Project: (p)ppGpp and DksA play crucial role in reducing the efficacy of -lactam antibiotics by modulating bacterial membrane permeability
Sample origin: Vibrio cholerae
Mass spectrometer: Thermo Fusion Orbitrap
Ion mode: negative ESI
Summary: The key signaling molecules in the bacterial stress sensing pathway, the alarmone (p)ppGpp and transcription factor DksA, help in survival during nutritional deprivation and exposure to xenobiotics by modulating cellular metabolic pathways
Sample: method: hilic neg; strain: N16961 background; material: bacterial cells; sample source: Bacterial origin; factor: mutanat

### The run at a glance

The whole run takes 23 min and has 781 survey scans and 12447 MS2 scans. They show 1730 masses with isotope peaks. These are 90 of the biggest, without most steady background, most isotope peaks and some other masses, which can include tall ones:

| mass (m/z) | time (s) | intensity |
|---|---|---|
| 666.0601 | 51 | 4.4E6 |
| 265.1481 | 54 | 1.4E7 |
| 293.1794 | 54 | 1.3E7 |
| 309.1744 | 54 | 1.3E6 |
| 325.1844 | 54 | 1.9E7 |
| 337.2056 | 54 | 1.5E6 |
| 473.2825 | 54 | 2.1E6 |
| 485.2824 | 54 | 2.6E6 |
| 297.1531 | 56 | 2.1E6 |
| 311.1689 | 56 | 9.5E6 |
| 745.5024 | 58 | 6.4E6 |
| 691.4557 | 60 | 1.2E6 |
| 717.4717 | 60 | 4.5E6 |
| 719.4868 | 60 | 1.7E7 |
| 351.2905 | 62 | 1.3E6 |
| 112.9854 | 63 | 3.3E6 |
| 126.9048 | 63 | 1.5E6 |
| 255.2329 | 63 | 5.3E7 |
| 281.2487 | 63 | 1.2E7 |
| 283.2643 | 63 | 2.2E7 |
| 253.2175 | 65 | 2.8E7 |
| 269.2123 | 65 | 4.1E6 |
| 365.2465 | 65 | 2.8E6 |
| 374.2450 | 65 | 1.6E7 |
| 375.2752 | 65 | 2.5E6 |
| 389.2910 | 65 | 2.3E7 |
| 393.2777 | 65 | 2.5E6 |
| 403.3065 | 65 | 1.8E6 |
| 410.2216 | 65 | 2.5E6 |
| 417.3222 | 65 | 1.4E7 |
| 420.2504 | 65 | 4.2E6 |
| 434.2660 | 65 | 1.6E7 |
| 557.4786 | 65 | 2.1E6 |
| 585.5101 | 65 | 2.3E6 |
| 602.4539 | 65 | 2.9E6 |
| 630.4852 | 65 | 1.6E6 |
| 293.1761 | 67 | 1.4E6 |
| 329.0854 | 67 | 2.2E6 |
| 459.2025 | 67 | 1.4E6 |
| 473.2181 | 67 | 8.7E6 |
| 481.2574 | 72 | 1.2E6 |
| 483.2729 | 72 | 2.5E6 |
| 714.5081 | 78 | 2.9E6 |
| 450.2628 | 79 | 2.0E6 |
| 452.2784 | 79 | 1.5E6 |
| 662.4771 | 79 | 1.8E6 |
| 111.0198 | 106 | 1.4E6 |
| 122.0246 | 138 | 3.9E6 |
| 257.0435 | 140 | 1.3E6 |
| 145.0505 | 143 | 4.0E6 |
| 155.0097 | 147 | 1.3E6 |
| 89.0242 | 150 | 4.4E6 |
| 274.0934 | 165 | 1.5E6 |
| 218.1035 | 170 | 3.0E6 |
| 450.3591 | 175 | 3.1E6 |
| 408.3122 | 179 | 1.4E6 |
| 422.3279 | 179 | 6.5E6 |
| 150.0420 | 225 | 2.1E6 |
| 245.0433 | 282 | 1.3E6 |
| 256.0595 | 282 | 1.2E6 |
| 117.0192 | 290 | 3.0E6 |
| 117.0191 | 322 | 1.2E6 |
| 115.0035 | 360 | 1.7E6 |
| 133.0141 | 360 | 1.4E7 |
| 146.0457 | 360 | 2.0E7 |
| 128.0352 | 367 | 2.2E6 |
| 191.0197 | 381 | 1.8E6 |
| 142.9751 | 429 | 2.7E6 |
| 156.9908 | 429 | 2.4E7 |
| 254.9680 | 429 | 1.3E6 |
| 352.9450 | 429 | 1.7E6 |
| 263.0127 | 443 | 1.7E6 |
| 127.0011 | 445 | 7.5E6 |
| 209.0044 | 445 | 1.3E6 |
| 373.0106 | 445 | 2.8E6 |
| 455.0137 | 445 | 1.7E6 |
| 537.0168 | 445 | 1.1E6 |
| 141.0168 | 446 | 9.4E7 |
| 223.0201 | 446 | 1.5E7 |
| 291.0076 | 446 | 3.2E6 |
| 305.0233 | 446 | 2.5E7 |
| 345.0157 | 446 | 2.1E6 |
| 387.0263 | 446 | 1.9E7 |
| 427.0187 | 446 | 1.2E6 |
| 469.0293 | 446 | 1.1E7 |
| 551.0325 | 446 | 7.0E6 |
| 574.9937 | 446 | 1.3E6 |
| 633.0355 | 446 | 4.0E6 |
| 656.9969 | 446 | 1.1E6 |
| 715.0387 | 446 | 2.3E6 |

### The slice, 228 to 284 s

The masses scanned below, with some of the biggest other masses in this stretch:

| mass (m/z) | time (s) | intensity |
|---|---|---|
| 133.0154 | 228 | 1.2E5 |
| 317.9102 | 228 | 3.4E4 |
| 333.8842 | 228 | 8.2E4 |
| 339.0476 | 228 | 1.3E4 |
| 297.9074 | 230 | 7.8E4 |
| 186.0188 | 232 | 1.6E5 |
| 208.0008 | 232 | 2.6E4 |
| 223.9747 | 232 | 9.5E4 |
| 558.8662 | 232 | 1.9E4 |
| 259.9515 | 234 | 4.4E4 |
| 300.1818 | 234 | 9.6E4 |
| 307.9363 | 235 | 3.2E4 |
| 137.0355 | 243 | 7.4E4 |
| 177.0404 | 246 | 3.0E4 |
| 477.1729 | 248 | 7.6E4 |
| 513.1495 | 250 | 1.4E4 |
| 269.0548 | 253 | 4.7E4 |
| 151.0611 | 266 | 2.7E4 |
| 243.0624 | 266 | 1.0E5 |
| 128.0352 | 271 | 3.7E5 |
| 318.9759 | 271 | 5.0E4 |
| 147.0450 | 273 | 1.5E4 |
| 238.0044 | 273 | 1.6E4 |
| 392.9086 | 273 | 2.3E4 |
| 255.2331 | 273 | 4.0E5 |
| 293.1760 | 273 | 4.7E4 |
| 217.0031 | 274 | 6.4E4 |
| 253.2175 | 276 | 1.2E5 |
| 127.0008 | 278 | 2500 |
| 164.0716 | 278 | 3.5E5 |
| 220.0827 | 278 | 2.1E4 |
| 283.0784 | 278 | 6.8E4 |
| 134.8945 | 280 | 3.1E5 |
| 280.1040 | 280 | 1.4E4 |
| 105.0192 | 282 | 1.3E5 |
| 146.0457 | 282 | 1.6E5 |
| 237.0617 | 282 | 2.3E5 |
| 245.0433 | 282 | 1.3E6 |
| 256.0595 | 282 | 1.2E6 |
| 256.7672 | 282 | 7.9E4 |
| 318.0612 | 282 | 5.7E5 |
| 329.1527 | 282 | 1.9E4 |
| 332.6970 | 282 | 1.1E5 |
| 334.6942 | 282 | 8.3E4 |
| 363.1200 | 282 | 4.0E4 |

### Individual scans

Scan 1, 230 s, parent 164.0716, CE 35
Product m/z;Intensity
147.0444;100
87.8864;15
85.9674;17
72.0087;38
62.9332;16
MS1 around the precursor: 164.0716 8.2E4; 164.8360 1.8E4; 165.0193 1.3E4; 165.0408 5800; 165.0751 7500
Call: C9H10NO2-; most likely C9H11NO2 as [M-H]-. No structure assigned.
Ranked candidates for C9H11NO2 [M-H]-: Phenylalanine, NC(Cc1ccccc1)C(=O)O, p=32%; none of these, p=68%
Peak formulas, by exact mass: 72.0087: C2H2NO2- loss of C7H8; 147.0444: C9H7O2- loss of NH3

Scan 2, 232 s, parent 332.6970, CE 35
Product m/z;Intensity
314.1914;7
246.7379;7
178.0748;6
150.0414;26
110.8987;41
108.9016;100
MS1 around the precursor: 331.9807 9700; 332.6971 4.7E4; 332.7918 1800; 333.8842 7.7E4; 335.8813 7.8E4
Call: Likely inorganic or metal-containing ion. A better scan would help confirm this.

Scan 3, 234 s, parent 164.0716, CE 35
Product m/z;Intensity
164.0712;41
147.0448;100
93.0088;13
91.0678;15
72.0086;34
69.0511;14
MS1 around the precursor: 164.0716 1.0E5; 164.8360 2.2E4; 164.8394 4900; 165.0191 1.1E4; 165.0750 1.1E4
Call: C9H10NO2-; most likely C9H11NO2 as [M-H]-. No structure assigned.
Ranked candidates for C9H11NO2 [M-H]-: Phenylalanine, NC(Cc1ccccc1)C(=O)O, p=26%; none of these, p=74%
Peak formulas, by exact mass: 72.0086: C2H2NO2- loss of C7H8; 147.0448: C9H7O2- loss of NH3; 164.0712: precursor

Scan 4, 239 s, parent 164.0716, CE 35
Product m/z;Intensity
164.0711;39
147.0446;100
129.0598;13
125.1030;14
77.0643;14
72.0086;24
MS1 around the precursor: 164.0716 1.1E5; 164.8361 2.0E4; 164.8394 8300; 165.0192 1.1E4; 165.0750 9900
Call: C9H10NO2-; most likely C9H11NO2 as [M-H]-. No structure assigned.
Ranked candidates for C9H11NO2 [M-H]-: Phenylalanine, NC(Cc1ccccc1)C(=O)O, p=26%; none of these, p=74%
Peak formulas, by exact mass: 72.0086: C2H2NO2- loss of C7H8; 147.0446: C9H7O2- loss of NH3; 164.0711: precursor

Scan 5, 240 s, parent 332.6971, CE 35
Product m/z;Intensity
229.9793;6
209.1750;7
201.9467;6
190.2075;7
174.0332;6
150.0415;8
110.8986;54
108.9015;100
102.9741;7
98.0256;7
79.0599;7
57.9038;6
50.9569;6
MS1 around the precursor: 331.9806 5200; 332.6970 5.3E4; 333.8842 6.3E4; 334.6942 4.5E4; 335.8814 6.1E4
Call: Likely inorganic or metal-containing ion. A better scan would help confirm this.

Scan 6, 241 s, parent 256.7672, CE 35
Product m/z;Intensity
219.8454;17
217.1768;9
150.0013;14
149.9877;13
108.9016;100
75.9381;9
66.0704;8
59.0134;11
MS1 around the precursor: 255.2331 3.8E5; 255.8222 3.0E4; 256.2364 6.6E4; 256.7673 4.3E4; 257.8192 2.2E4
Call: Likely inorganic or metal-containing ion. The spectrum may be mixed.

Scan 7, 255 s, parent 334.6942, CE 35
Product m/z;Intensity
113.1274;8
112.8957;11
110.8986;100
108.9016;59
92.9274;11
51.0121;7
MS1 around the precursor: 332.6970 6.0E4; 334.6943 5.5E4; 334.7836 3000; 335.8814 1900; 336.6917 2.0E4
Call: Likely inorganic or metal-containing ion.

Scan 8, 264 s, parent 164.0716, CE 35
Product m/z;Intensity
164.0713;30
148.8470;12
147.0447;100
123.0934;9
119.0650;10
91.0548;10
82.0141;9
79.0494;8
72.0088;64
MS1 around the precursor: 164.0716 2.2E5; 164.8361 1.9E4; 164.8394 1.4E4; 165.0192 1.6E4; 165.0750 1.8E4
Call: Best structure, with high confidence: Phenylalanine, NC(Cc1ccccc1)C(=O)O (C9H11NO2, [M-H]-). Likely class: Carboxylic acids and derivatives.
Ranked candidates for C9H11NO2 [M-H]-: Phenylalanine, NC(Cc1ccccc1)C(=O)O, p=94%; none of these, p=6%
Peak formulas, by exact mass: 72.0088: C2H2NO2- loss of C7H8; 91.0548: C7H7- loss of C2H3NO2; 147.0447: C9H7O2- loss of NH3; 164.0713: precursor

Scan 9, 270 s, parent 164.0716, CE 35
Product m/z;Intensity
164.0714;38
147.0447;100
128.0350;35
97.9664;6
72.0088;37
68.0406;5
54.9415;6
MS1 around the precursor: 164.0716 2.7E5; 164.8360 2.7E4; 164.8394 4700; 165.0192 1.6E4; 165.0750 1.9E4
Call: Best structure, with high confidence: Phenylalanine, NC(Cc1ccccc1)C(=O)O (C9H11NO2, [M-H]-). Likely class: Carboxylic acids and derivatives.
Ranked candidates for C9H11NO2 [M-H]-: Phenylalanine, NC(Cc1ccccc1)C(=O)O, p=93%; none of these, p=7%
Peak formulas, by exact mass: 72.0088: C2H2NO2- loss of C7H8; 147.0447: C9H7O2- loss of NH3; 164.0714: precursor

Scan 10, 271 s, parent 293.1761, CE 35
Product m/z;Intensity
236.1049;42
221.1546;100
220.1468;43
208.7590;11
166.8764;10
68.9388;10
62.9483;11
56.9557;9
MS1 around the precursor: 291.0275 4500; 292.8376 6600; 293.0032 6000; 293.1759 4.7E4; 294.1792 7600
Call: Composition C17H25O4-; not identified further.
Peak formulas, by exact mass: 220.1468: C14H20O2-•; 221.1546: C14H21O2- loss of C3H4O2; 236.1049: C13H16O4-•

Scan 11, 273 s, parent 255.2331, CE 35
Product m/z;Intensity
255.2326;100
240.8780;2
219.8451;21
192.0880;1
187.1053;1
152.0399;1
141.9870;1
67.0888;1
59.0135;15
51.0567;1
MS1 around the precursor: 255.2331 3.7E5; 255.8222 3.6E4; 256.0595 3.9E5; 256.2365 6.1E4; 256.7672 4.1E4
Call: Ion formula probably C16H31O2-.

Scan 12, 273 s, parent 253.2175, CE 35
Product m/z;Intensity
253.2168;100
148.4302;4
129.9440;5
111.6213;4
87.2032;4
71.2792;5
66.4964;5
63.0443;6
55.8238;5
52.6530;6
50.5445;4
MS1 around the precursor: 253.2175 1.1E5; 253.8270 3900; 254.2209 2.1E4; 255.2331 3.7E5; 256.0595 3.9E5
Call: Ion formula probably C16H29O2-. A better scan would help confirm this.

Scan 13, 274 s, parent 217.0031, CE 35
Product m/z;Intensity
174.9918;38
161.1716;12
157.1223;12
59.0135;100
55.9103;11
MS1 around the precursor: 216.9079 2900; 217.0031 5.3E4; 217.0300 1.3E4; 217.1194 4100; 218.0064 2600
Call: Losses from the precursor: C2H2O to 174.9918.

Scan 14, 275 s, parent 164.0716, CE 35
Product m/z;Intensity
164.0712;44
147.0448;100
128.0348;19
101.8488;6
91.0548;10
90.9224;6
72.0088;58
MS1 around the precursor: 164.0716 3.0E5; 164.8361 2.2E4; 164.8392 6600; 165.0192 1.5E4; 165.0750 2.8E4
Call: Best structure, with high confidence: Phenylalanine, NC(Cc1ccccc1)C(=O)O (C9H11NO2, [M-H]-). Likely class: Carboxylic acids and derivatives.
Ranked candidates for C9H11NO2 [M-H]-: Phenylalanine, NC(Cc1ccccc1)C(=O)O, p=93%; none of these, p=7%
Peak formulas, by exact mass: 72.0088: C2H2NO2- loss of C7H8; 91.0548: C7H7- loss of C2H3NO2; 147.0448: C9H7O2- loss of NH3; 164.0712: precursor

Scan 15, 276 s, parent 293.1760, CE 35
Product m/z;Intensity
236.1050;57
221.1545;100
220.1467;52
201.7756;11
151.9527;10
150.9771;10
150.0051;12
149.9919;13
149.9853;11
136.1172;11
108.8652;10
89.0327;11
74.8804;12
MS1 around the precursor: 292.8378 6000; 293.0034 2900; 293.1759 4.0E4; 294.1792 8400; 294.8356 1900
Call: Composition C17H25O4-; not identified further. A better scan would help confirm this.
Peak formulas, by exact mass: 220.1467: C14H20O2-•; 221.1545: C14H21O2- loss of C3H4O2; 236.1050: C13H16O4-•

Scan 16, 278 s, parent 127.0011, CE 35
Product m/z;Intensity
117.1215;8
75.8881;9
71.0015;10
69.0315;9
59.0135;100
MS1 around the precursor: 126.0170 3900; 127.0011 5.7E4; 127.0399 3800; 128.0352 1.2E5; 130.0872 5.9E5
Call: Ion formula probably C3H4NaO4-. This ion alone may not settle the call.
Peak formulas, by exact mass: 59.0135: C2H3O2- loss of CHNaO2

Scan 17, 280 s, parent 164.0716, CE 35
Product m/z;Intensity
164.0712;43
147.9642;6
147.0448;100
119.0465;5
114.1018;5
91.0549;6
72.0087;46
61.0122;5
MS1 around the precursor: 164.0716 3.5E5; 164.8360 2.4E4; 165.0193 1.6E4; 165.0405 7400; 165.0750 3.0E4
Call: Best structure, with high confidence: Phenylalanine, NC(Cc1ccccc1)C(=O)O (C9H11NO2, [M-H]-). Likely class: Carboxylic acids and derivatives.
Ranked candidates for C9H11NO2 [M-H]-: Phenylalanine, NC(Cc1ccccc1)C(=O)O, p=96%; none of these, p=4%
Peak formulas, by exact mass: 72.0087: C2H2NO2- loss of C7H8; 91.0549: C7H7- loss of C2H3NO2; 147.0448: C9H7O2- loss of NH3; 164.0712: precursor

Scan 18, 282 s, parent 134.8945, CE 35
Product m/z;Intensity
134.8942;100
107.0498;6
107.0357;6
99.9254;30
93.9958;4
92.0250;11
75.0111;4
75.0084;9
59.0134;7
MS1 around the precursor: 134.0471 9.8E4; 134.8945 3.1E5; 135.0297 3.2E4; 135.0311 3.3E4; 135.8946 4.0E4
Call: Unknown.

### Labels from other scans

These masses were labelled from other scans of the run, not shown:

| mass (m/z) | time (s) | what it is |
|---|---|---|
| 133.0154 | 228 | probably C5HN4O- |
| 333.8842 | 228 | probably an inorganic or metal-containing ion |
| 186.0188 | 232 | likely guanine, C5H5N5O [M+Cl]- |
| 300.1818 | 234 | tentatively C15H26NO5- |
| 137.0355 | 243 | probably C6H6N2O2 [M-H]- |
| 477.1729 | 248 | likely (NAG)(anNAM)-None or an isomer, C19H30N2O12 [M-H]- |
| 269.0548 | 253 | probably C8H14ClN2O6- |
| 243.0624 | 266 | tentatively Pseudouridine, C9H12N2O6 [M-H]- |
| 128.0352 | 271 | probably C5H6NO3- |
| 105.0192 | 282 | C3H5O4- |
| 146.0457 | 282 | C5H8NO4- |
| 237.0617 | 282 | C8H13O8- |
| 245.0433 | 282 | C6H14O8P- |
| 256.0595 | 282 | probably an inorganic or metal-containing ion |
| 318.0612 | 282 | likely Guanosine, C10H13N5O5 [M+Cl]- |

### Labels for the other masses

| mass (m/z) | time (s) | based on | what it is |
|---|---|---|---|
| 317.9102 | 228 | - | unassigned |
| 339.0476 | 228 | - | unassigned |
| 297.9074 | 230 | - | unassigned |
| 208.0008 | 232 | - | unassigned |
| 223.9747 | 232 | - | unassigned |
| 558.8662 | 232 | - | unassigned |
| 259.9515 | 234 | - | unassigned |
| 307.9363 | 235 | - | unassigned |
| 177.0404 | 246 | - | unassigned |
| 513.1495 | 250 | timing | probably [M+Cl]- of the molecule that gives 477.1729 (likely (NAG)(anNAM)-None or an isomer) |
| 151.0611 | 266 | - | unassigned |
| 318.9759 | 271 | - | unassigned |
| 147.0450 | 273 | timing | probably an in-source fragment of the molecule that gives 164.0716 (Phenylalanine) |
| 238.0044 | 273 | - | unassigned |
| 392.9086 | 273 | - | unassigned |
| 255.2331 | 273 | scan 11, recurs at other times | tentatively C16H31O2- (perhaps background, or a peak's tail) |
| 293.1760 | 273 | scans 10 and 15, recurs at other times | C17H25O4- (perhaps background, or a peak's tail) |
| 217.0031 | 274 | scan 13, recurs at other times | unassigned (perhaps background, or a peak's tail) |
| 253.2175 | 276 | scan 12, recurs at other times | tentatively C16H29O2- (perhaps background, or a peak's tail) |
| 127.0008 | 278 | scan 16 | tentatively C3H4NaO4- |
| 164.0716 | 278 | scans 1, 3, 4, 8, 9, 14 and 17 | Phenylalanine, C9H11NO2 [M-H]- |
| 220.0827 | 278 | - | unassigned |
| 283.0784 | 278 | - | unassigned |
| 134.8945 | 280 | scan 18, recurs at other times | unassigned (perhaps background, or a peak's tail) |
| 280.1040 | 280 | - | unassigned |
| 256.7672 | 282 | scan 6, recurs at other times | probably an inorganic or metal-containing ion (perhaps background, or a peak's tail) |
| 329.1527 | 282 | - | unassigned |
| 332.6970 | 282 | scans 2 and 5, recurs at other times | probably an inorganic or metal-containing ion (perhaps background, or a peak's tail) |
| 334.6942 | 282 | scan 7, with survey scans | probably an isotope peak of 332.6970 |
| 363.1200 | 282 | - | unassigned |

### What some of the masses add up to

- At 248 s, 2 masses probably come from one molecule, likely (NAG)(anNAM)-None or an isomer (C19H30N2O12): 477.1729 [M-H]- and 513.1495 [M+Cl]-.
- At 278 s, 2 masses probably come from one molecule, Phenylalanine (C9H11NO2): 164.0716 [M-H]- and 147.0450 fragment.